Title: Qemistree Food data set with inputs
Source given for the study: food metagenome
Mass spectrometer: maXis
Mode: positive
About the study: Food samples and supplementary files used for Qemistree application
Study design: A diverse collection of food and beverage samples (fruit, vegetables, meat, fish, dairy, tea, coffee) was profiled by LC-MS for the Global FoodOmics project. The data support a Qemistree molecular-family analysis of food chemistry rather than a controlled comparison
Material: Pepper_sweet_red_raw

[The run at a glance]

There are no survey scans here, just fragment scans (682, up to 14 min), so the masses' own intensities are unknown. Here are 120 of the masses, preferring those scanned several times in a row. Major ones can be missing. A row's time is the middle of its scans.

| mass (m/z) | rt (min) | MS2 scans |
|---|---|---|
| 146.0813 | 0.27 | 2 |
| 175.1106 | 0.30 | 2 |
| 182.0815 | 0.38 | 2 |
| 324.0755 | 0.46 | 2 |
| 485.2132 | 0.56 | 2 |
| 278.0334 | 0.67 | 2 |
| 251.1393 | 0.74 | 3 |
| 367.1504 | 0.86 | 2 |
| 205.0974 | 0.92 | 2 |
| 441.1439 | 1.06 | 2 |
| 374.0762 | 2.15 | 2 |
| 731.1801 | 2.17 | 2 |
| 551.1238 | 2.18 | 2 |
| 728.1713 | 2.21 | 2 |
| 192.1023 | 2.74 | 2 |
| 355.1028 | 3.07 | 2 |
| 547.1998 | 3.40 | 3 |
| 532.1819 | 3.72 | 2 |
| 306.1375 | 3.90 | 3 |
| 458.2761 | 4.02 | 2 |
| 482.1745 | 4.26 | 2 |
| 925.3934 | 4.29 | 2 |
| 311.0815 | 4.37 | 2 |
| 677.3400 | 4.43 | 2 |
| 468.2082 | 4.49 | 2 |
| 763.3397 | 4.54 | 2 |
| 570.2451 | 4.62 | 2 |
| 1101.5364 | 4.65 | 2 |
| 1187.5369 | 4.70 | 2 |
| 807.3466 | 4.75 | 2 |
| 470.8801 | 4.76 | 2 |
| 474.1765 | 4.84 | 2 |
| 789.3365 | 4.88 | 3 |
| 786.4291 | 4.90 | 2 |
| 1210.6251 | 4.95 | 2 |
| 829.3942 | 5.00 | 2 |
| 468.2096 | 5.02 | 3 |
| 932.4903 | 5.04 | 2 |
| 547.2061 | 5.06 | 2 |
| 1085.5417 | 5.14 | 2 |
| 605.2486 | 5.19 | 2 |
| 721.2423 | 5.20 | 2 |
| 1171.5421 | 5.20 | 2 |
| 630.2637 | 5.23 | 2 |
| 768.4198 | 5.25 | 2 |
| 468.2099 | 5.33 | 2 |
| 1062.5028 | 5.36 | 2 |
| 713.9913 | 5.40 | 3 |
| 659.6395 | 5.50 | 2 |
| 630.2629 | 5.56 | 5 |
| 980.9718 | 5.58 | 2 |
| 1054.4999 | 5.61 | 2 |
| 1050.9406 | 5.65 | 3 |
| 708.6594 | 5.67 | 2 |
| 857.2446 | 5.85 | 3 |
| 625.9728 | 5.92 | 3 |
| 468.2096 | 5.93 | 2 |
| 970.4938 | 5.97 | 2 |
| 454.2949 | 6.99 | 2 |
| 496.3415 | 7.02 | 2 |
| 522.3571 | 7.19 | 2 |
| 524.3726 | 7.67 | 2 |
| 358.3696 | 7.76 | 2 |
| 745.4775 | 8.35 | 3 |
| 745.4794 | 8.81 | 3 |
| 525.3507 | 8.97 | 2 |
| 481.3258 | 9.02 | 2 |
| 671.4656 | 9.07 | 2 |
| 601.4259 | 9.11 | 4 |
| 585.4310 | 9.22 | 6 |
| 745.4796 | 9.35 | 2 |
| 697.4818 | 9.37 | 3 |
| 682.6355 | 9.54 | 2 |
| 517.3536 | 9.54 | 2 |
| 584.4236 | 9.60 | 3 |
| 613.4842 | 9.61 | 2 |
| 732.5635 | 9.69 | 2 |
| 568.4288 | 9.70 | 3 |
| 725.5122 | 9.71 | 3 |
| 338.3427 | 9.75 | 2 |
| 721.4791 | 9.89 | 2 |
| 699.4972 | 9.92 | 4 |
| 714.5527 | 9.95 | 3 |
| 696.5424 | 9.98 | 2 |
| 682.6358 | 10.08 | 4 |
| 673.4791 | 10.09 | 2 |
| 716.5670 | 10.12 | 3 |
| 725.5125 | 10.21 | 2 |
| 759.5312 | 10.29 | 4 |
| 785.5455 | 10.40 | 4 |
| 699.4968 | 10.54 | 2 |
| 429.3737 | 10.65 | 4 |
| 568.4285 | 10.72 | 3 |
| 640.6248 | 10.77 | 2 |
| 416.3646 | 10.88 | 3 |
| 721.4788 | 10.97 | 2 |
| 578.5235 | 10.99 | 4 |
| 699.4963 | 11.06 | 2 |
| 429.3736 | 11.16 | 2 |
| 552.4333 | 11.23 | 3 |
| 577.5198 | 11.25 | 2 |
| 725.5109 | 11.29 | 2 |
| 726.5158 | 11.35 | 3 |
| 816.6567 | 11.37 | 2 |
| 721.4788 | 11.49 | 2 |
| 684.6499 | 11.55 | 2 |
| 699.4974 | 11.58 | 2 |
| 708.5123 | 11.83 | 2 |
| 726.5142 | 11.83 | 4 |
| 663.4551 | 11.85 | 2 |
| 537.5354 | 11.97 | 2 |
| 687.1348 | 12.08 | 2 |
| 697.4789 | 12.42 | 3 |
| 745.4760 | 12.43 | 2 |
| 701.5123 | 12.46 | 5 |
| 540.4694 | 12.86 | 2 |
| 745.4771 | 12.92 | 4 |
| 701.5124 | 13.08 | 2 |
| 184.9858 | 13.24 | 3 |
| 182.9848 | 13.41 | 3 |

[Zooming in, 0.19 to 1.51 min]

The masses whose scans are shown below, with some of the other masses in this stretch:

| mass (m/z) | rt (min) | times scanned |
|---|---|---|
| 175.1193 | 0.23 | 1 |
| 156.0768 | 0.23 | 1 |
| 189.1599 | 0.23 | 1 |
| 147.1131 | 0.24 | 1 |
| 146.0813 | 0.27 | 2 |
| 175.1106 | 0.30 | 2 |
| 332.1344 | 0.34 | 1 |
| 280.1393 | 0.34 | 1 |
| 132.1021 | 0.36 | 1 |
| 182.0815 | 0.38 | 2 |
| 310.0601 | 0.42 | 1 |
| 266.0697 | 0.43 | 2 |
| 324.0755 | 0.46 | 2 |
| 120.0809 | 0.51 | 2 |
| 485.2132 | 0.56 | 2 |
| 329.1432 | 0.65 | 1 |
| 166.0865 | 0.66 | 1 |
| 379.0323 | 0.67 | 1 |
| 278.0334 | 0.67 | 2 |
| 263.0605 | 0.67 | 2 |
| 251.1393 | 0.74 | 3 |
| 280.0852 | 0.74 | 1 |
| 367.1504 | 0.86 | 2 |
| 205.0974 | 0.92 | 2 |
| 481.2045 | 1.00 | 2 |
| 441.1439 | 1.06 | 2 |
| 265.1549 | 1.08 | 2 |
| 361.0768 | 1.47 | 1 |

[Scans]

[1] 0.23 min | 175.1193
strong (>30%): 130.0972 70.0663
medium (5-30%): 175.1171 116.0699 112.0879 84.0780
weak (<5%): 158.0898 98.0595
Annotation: [M+H]+ of C6H14N4O2, probably Arginine, NC(N)=NCCCC(N)C(=O)O.

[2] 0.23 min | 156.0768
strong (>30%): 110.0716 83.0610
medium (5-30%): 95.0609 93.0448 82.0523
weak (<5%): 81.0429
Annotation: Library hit: histidine; C6H9N3O2; [M+H]+; NC(Cc1c[nH]cn1)C(=O)O. Class: Organic acids and derivatives > Carboxylic acids and derivatives.
Peaks: 83.0610: C4H7N2+ from *Cc1c[nH]cn1; 93.0448: C5H5N2+ loss of CH5NO2; 95.0609: C5H7N2+ loss of CH3NO2; 110.0716: C5H8N3+ histidine immonium

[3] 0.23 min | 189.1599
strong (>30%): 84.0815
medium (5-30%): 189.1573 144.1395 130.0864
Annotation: Level 2: Nepsilon,nepsilon,nepsilon-trimethyllysine | C9H20N2O2 | [M+H]+ | C[N+](C)(C)CCCCC(N)C(=O)[O-]. Class: Carboxylic acids and derivatives.
Peaks: 84.0815: C5H10N+; 130.0864: C6H12NO2+ loss of C3H9N; 144.1395: C8H18NO+ loss of CH3NO

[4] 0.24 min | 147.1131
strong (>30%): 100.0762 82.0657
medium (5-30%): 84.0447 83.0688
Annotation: The ion is C6H15N2O2+. Confidence 0.99.
Peaks: 82.0657: C5H8N+; 84.0447: C4H6NO+; 100.0762: C5H10NO+ loss of CH5NO

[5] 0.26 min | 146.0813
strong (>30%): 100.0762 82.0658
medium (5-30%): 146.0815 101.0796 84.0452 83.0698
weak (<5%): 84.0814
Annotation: C6H12NO3+; most likely C6H11NO3 as [M+H]+. No structure assigned. Confidence 0.99. Likely class: Carboxylic acids and derivatives.
Peaks: 82.0658: C5H8N+ loss of CH2O2 + H2O; 84.0452: C4H6NO+ loss of C2H6O2; 84.0814: C5H10N+ loss of CH2O3; 100.0762: C5H10NO+ loss of CH2O2; 146.0815: precursor
Ranked candidates for C6H11NO3 [M+H]+: CN1CC(O)CC1C(=O)O: 0.30; O=C(O)C1CCC(O)CN1: 0.09; none of these: 0.61

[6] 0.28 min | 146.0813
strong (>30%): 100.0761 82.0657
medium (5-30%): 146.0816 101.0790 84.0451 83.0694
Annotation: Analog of threonine (CC(O)C(N)C(=O)O); mass difference +26.0157, +C2H2. Ion C6H12NO3+, neutral C6H11NO3. Suggests C2H2 more (two carbons and a double bond). Treat the relationship as a lead only.
Peaks: 82.0657: C5H8N+ loss of CH2O2 + H2O; 84.0451: C4H6NO+ loss of C2H6O2; 100.0761: C5H10NO+ loss of CH2O2; 146.0816: precursor

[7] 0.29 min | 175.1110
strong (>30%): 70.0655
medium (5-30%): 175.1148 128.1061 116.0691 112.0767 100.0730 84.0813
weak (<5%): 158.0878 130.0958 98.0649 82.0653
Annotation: No confident match or formula.

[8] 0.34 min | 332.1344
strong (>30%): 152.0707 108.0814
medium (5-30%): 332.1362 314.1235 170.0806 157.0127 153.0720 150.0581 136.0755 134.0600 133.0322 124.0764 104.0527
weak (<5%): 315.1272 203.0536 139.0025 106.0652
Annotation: [M+H]+ of C14H21NO8; a weak lead is Pyridoxine + O-Hex, Cc1ncc(COC2OC(CO)C(O)C(O)C2O)c(CO)c1O or something close to it. Confidence 0.65. Likely class: Pyridines and derivatives.
Peaks: 106.0652: C7H8N+; 108.0814: C7H10N+; 124.0764: C7H10NO+; 134.0600: C8H8NO+; 136.0755: C8H10NO+; 152.0707: C8H10NO2+; 157.0127: C6H5O5+; 170.0806: C8H12NO3+; 314.1235: C14H20NO7+ loss of H2O; 332.1362: precursor
Ranked candidates for C14H21NO8 [M+H]+: Pyridoxine + O-Hex, Cc1ncc(COC2OC(CO)C(O)C(O)C2O)c(CO)c1O: 0.23; Cc1ncc(COCC2OC(O)C(O)C(O)C2O)c(CO)c1O: 0.06; Cc1ncc(COC2(CO)OC(CO)C(O)C2O)c(CO)c1O: 0.04; none of these: 0.67

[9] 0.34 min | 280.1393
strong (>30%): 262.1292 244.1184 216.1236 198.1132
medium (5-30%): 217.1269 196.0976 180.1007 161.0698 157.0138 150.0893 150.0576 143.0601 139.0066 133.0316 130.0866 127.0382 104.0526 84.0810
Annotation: C11H22NO7+; most likely C11H21NO7 as [M+H]+. No structure assigned. Confidence 0.96. Likely class: Carboxylic acids and derivatives.
Peaks: 84.0810: C5H10N+; 130.0866: C6H12NO2+; 196.0976: C10H14NO3+; 198.1132: C10H16NO3+; 216.1236: C10H18NO4+ loss of CH2O2 + H2O; 244.1184: C11H18NO5+ loss of 2 H2O; 262.1292: C11H20NO6+ loss of H2O
Ranked candidates for C11H21NO7 [M+H]+: CC(C)C(NCC(=O)C(O)C(O)C(O)CO)C(=O)O: 0.22; N-(1-Deoxy-1-fructosyl)valine, CC(C)C(NCC1(O)OC(CO)C(O)C1O)C(=O)O: 0.20; N-(1-deoxy-fructopyranos-1-yl)-valine betaine, CC(C)C(NCC1(O)OCC(O)C(O)C1O)C(=O)O: 0.19; CC(C)C(NC(C=O)C(O)C(O)C(O)CO)C(=O)O: 0.08; none of these: 0.31

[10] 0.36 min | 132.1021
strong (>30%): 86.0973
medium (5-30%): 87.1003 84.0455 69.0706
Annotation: [M+H]+ of C6H13NO2; a weak lead is Leucine, CC(C)CC(N)C(=O)O or something close to it. Confidence 0.62. Likely class: Carboxylic acids and derivatives.
Peaks: 69.0706: C5H9+ loss of CH5NO2; 84.0455: C4H6NO+; 86.0973: C5H12N+ loss of CH2O2

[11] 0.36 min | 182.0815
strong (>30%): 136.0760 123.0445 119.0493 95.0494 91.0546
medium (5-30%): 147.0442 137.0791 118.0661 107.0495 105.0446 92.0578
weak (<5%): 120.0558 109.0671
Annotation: [M+H]+, C9H11NO3, C(=O)(O)C(N)Cc1ccc(O)cc1, Tyrosine [level 2]. Class: Organic acids and derivatives / Carboxylic acids and derivatives.
Peaks: 91.0546: C7H7+ benzyl/tropylium; 95.0494: C6H7O+ from *c1ccc(O)cc1; 107.0495: C7H7O+ hydroxybenzyl; 118.0661: C8H8N+ loss of CH2O2 + H2O; 119.0493: C8H7O+ loss of CH5NO2; 123.0445: C7H7O2+ loss of C2H5NO; 136.0760: C8H10NO+ tyrosine immonium; 147.0442: C9H7O2+ loss of H2O + NH3

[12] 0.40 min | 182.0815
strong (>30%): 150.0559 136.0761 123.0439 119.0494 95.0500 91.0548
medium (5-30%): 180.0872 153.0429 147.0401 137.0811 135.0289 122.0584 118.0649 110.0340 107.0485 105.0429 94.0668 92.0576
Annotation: The ion is C9H12NO3+. Confidence 1.00. Likely class: Carboxylic acids and derivatives.
Peaks: 91.0548: C7H7+ loss of C2H5NO3; 95.0500: C6H7O+ loss of C3H5NO2; 107.0485: C7H7O+ loss of C2H5NO2; 118.0649: C8H8N+ loss of CH2O2 + H2O; 119.0494: C8H7O+ loss of CH5NO2; 123.0439: C7H7O2+ loss of C2H5NO; 136.0761: C8H10NO+ loss of CH2O2; 150.0559: C8H8NO2+ loss of CH4O

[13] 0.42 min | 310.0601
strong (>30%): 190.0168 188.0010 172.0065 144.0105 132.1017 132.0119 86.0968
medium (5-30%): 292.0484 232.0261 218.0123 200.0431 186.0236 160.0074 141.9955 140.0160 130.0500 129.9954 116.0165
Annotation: Mass differences fit H2O to 292.0484, C6H12O6 to 129.9954. Low-mass fragments fit 130.0500 C5H8NO3+, 86.0968 C5H12N+.

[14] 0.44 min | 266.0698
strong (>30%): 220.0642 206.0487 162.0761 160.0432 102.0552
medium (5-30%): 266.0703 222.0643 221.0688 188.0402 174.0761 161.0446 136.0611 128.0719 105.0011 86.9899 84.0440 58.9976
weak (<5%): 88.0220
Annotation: [M+H]+ of C9H15NO6S; best candidate, uncertain: O=C(O)CCCC(NC(CS)C(=O)O)C(=O)O. Confidence 0.51. Likely class: Carboxylic acids and derivatives.
Peaks: 84.0440: C4H6NO+; 86.9899: C3H3OS+; 88.0220: C3H6NS+; 102.0552: C4H8NO2+; 105.0011: C3H5O2S+; 136.0611: C4H10NO4+; 160.0432: C6H10NO2S+; 162.0761: C6H12NO4+; 174.0761: C7H12NO4+ loss of C2H4O2S; 206.0487: C7H12NO4S+ loss of C2H4O2; 220.0642: C8H14NO4S+ loss of CH2O2; 266.0703: precursor
Ranked candidates for C9H15NO6S [M+H]+: O=C(O)CCCC(NC(CS)C(=O)O)C(=O)O: 0.51; 2-[bis(2-carboxyethyl)amino]-3-sulfanylpropanoic acid, O=C(O)CCN(CCC(=O)O)C(CS)C(=O)O: 0.16; CC(=O)OC(C)C(NC(CS)C(=O)O)C(=O)O (in silico): 0.03; none of these: 0.30

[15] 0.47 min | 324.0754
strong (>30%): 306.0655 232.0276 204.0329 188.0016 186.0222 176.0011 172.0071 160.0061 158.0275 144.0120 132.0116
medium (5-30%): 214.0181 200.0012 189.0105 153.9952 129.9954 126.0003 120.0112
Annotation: C11H18NO8S+; most likely C11H17NO8S as [M+H]+. No structure assigned. Confidence 0.82.
Peaks: 120.0112: C3H6NO2S+; 126.0003: C5H4NOS+; 129.9954: C4H4NO2S+; 132.0116: C4H6NO2S+; 144.0120: C5H6NO2S+; 153.9952: C6H4NO2S+; 158.0275: C6H8NO2S+; 160.0061: C5H6NO3S+; 172.0071: C6H6NO3S+; 176.0011: C5H6NO4S+; 186.0222: C7H8NO3S+; 188.0016: C6H6NO4S+; 204.0329: C7H10NO4S+; 214.0181: C8H8NO4S+; 232.0276: C8H10NO5S+ loss of C3H8O3; 306.0655: C11H16NO7S+ loss of H2O

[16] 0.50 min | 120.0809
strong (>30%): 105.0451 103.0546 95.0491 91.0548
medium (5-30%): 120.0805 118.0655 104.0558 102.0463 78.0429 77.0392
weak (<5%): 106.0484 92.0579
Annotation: The ion is C8H10N+. Confidence 1.00.
Peaks: 77.0392: C6H5+ loss of C2H5N; 91.0548: C7H7+ loss of CH3N; 103.0546: C8H7+ loss of NH3; 120.0805: precursor

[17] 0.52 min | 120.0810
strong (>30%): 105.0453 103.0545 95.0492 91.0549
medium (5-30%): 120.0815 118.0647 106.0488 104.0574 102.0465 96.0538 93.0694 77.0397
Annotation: The ion is C8H10N+. Confidence 1.00.
Peaks: 77.0397: C6H5+ loss of C2H5N; 91.0549: C7H7+ loss of CH3N; 93.0694: C7H9+ loss of HCN; 103.0545: C8H7+ loss of NH3; 120.0815: precursor

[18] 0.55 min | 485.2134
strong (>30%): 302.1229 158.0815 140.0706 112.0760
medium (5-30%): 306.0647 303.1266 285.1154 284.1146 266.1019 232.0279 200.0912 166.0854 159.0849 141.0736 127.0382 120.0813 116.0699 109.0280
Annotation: Low-mass fragments fit 158.0815 C7H12NO3+, 140.0706 C7H10NO2+, 120.0813 C8H10N+, 112.0760 C6H10NO+.

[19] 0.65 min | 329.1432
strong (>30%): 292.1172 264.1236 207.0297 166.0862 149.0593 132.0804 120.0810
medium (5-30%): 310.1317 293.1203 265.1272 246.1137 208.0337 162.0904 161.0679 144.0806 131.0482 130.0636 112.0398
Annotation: Low-mass fragments fit 144.0806 C10H10N+, 132.0804 C9H10N+, 120.0810 C8H10N+, 112.0398 C5H6NO2+.

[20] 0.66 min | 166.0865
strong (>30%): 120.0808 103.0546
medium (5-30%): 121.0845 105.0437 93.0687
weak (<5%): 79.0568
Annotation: Phenylalanine, NC(Cc1ccccc1)C(=O)O; C9H11NO2, [M+H]+. No standard was run. Confidence 0.94. Likely class: Carboxylic acids and derivatives.
Peaks: 103.0546: C8H7+ loss of CH5NO2; 120.0808: C8H10N+ phenylalanine immonium
Ranked candidates for C9H11NO2 [M+H]+: Phenylalanine, NC(Cc1ccccc1)C(=O)O: 0.94; none of these: 0.06

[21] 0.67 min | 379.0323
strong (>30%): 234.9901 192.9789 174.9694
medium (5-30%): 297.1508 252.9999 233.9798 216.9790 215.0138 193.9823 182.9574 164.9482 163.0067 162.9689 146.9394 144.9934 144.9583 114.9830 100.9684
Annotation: Reads as inorganic or metal-containing ion. Confidence 0.80.

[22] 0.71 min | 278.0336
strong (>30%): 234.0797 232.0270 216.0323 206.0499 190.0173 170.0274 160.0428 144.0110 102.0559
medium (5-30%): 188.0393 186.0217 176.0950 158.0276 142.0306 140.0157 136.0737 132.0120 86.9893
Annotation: C9H12NO7S+; most likely C9H11NO7S as [M+H]+. No structure assigned. Confidence 0.82. Likely class: Carboxylic acids and derivatives.
Peaks: 86.9893: C3H3OS+; 102.0559: C4H8NO2+; 132.0120: C4H6NO2S+; 144.0110: C5H6NO2S+; 158.0276: C6H8NO2S+; 160.0428: C6H10NO2S+; 170.0274: C7H8NO2S+; 186.0217: C7H8NO3S+ loss of C2H4O4; 190.0173: C6H8NO4S+ loss of C3H4O3; 216.0323: C8H10NO4S+ loss of CH2O3; 232.0270: C8H10NO5S+ loss of CH2O2

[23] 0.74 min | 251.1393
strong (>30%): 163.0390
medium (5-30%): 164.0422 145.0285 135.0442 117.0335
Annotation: [M+H]+ of C13H18N2O3, probably Caffeoyl putrescin, NCCCCNC(=O)C=Cc1ccc(O)c(O)c1. Confidence 0.88. Likely class: Cinnamic acids and derivatives.
Peaks: 117.0335: C8H5O+; 135.0442: C8H7O2+ from *C=Cc1ccc(O)c(O)c1; 163.0390: C9H7O3+ caffeoyl acylium
Ranked candidates for C13H18N2O3 [M+H]+: Caffeoyl putrescin, NCCCCNC(=O)C=Cc1ccc(O)c(O)c1: 0.88; none of these: 0.12

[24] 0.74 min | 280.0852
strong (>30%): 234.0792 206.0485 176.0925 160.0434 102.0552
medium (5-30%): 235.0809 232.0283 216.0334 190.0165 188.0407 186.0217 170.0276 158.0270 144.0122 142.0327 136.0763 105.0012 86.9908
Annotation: C10H18NO6S+; most likely C10H17NO6S as [M+H]+. No structure assigned. Confidence 0.99. Likely class: Carboxylic acids and derivatives.
Peaks: 86.9908: C3H3OS+; 102.0552: C4H8NO2+; 105.0012: C3H5O2S+; 136.0763: C8H10NO+; 142.0327: C6H8NOS+; 144.0122: C5H6NO2S+; 158.0270: C6H8NO2S+; 160.0434: C6H10NO2S+; 170.0276: C7H8NO2S+; 176.0925: C7H14NO4+; 186.0217: C7H8NO3S+; 190.0165: C6H8NO4S+ loss of C4H10O2; 206.0485: C7H12NO4S+ loss of C3H6O2; 216.0334: C8H10NO4S+; 232.0283: C8H10NO5S+; 234.0792: C9H16NO4S+ loss of CH2O2
Ranked candidates for C10H17NO6S [M+H]+: CCOC(=O)C(CCC(=O)O)NC(CS)C(=O)O (in silico): 0.10; CSCCC(NC(CCC(=O)O)C(=O)O)C(=O)O: 0.08; none of these: 0.82

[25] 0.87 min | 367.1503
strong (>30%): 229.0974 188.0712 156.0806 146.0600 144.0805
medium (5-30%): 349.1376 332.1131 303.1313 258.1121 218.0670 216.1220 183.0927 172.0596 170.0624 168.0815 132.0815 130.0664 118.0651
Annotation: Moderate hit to 1-beta-D-Glucopyranosyl-L-tryptophan, c1cccc2c1c(CC(N)C(=O)O)cn2C1OC(CO)C(O)C(O)C1O; C17H22N2O7 as [M+H]+. The formula is firmer than the structure. Compound class: Nucleoside and nucleotide analogues.
Peaks: 118.0651: C8H8N+; 132.0815: C9H10N+; 144.0805: C10H10N+; 146.0600: C9H8NO+; 156.0806: C11H10N+; 168.0815: C12H10N+; 183.0927: C12H11N2+; 188.0712: C11H10NO2+; 218.0670: C8H12NO6+; 229.0974: C13H13N2O2+; 258.1121: C15H16NO3+; 303.1313: C13H21NO7+•; 332.1131: C17H18NO6+ loss of H2O + NH3

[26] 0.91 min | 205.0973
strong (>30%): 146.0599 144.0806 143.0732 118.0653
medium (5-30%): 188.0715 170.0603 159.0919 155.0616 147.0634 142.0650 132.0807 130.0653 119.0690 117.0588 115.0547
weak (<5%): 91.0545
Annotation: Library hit: Tryptophan; C11H12N2O2; [M+H]+; NC(Cc1c[nH]c2ccccc12)C(=O)O. Class: Organoheterocyclic compounds > Indoles and derivatives.
Peaks: 91.0545: C7H7+; 115.0547: C9H7+ loss of C2H6N2O2; 118.0653: C8H8N+ from *c1c[nH]c2ccccc12; 130.0653: C9H8N+ indolylmethyl (quinolinium); 132.0807: C9H10N+ from *Cc1c[nH]c2ccccc12; 142.0650: C10H8N+ loss of CH5NO2; 143.0732: C10H9N+•; 144.0806: C10H10N+ loss of CH3NO2; 146.0599: C9H8NO+ loss of C2H5NO; 159.0919: C10H11N2+ tryptophan immonium; 170.0603: C11H8NO+ loss of H2O + NH3; 188.0715: C11H10NO2+ loss of NH3

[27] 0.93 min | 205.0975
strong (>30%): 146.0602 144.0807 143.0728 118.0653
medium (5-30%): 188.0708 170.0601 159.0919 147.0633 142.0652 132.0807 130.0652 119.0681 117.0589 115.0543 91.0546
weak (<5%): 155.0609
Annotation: Level 2: Tryptophan | C11H12N2O2 | [M+H]+ | NC(Cc1c[nH]c2ccccc12)C(=O)O. Belongs to Organoheterocyclic compounds / Indoles and derivatives.
Peaks: 91.0546: C7H7+; 115.0543: C9H7+ loss of C2H6N2O2; 118.0653: C8H8N+ from *c1c[nH]c2ccccc12; 130.0652: C9H8N+ indolylmethyl (quinolinium); 132.0807: C9H10N+ from *Cc1c[nH]c2ccccc12; 142.0652: C10H8N+ loss of CH5NO2; 143.0728: C10H9N+•; 144.0807: C10H10N+ loss of CH3NO2; 146.0602: C9H8NO+ loss of C2H5NO; 159.0919: C10H11N2+ tryptophan immonium; 170.0601: C11H8NO+ loss of H2O + NH3; 188.0708: C11H10NO2+ loss of NH3

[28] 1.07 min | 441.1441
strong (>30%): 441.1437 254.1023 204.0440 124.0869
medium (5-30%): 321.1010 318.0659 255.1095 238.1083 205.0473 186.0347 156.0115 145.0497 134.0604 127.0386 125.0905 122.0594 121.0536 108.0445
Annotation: [M+H]+ of C18H24N4O7S, probably Cc1cc(C)nc(NS(=O)(=O)c2ccc(NC3OC(CO)C(O)C(O)C3O)cc2)n1. Confidence 0.75. Likely class: Benzene and substituted derivatives.
Peaks: 108.0445: C6H6NO+; 122.0594: C7H8NO+; 124.0869: C6H10N3+ from *Nc1nc(C)cc(C)n1; 127.0386: C6H7O3+; 134.0604: C8H8NO+; 145.0497: C6H9O4+; 156.0115: C6H6NO2S+; 238.1083: C12H16NO4+; 254.1023: C12H16NO5+ from *c1ccc(NC2OC(CO)C(O)C(O)C2O)cc1; 255.1095: C10H15N4O4+; 318.0659: C12H16NO7S+ from *S(=O)(=O)c1ccc(NC2OC(CO)C(O)C(O)C2O)cc1; 441.1437: precursor
Ranked candidates for C18H24N4O7S [M+H]+: Cc1cc(C)nc(NS(=O)(=O)c2ccc(NC3OC(CO)C(O)C(O)C3O)cc2)n1: 0.75; none of these: 0.25

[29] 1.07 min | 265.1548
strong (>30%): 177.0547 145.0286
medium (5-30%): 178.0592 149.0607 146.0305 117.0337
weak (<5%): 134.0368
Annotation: Putatively Feruloylputrescine (C14H20N2O3, [M+H]+): COc1cc(C=CC(=O)NCCCCN)ccc1O. Compound class: Phenylpropanoids and polyketides / Cinnamic acids and derivatives.
Peaks: 117.0337: C8H5O+; 145.0286: C9H5O2+; 149.0607: C9H9O2+ from *C=Cc1ccc(O)c(OC)c1; 177.0547: C10H9O3+ feruloyl acylium

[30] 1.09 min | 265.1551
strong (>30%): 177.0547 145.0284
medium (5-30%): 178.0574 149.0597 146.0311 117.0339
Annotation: [M+H]+, C14H20N2O3, COc1cc(C=CC(=O)NCCCCN)ccc1O, Feruloylputrescine [level 2]. (Phenylpropanoids and polyketides > Cinnamic acids and derivatives).
Peaks: 117.0339: C8H5O+; 145.0284: C9H5O2+; 149.0597: C9H9O2+ from *C=Cc1ccc(O)c(OC)c1; 177.0547: C10H9O3+ feruloyl acylium

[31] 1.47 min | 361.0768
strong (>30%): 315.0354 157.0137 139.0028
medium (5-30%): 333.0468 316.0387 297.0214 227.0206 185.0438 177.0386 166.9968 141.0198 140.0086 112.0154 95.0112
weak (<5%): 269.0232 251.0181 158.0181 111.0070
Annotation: Mass differences fit C2H6O to 315.0354, C6H8O6 to 185.0438. Low-mass fragments fit 157.0137 C6H5O5+.

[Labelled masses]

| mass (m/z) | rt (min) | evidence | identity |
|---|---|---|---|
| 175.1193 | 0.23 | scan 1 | likely Arginine, C6H14N4O2 [M+H]+ |
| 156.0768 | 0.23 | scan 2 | putatively histidine, C6H9N3O2 [M+H]+ |
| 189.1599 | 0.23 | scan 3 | putatively Nepsilon,nepsilon,nepsilon-trimethyllysine, C9H20N2O2 [M+H]+ |
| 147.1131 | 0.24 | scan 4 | C6H15N2O2+ |
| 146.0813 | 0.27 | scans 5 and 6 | probably C6H11NO3 [M+H]+ |
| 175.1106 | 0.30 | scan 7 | unknown |
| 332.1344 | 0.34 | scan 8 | tentatively Pyridoxine + O-Hex or an isomer, C14H21NO8 [M+H]+ |
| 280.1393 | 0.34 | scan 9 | probably C11H21NO7 [M+H]+ |
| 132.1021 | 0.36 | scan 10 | tentatively Leucine or an isomer, C6H13NO2 [M+H]+ |
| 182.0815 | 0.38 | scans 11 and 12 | putatively Tyrosine, C9H11NO3 [M+H]+ |
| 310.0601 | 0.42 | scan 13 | unknown |
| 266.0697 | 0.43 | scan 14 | tentatively O=C(O)CCCC(NC(CS)C(=O)O)C(=O)O, C9H15NO6S [M+H]+ |
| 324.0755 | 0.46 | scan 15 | probably C11H17NO8S [M+H]+ |
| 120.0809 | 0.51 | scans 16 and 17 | C8H10N+ |
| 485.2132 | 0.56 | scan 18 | unknown |
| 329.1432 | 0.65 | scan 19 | unknown |
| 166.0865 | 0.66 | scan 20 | Phenylalanine, C9H11NO2 [M+H]+ |
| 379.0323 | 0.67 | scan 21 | probably an inorganic or metal-containing ion |
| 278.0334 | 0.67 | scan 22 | probably C9H11NO7S [M+H]+ |
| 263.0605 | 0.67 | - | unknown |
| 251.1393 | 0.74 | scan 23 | likely Caffeoyl putrescin, C13H18N2O3 [M+H]+ |
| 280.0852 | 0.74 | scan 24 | probably C10H17NO6S [M+H]+ |
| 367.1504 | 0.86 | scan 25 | tentatively 1-beta-D-Glucopyranosyl-L-tryptophan or an isomer, C17H22N2O7 [M+H]+ |
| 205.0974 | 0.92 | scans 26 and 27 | putatively Tryptophan, C11H12N2O2 [M+H]+ |
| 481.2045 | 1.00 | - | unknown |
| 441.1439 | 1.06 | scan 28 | likely Cc1cc(C)nc(NS(=O)(=O)c2ccc(NC3OC(CO)C(O)C(O)C3O)cc2)n1, C18H24N4O7S [M+H]+ |
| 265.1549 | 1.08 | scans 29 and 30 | putatively Feruloylputrescine, C14H20N2O3 [M+H]+ |
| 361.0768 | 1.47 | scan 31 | unknown |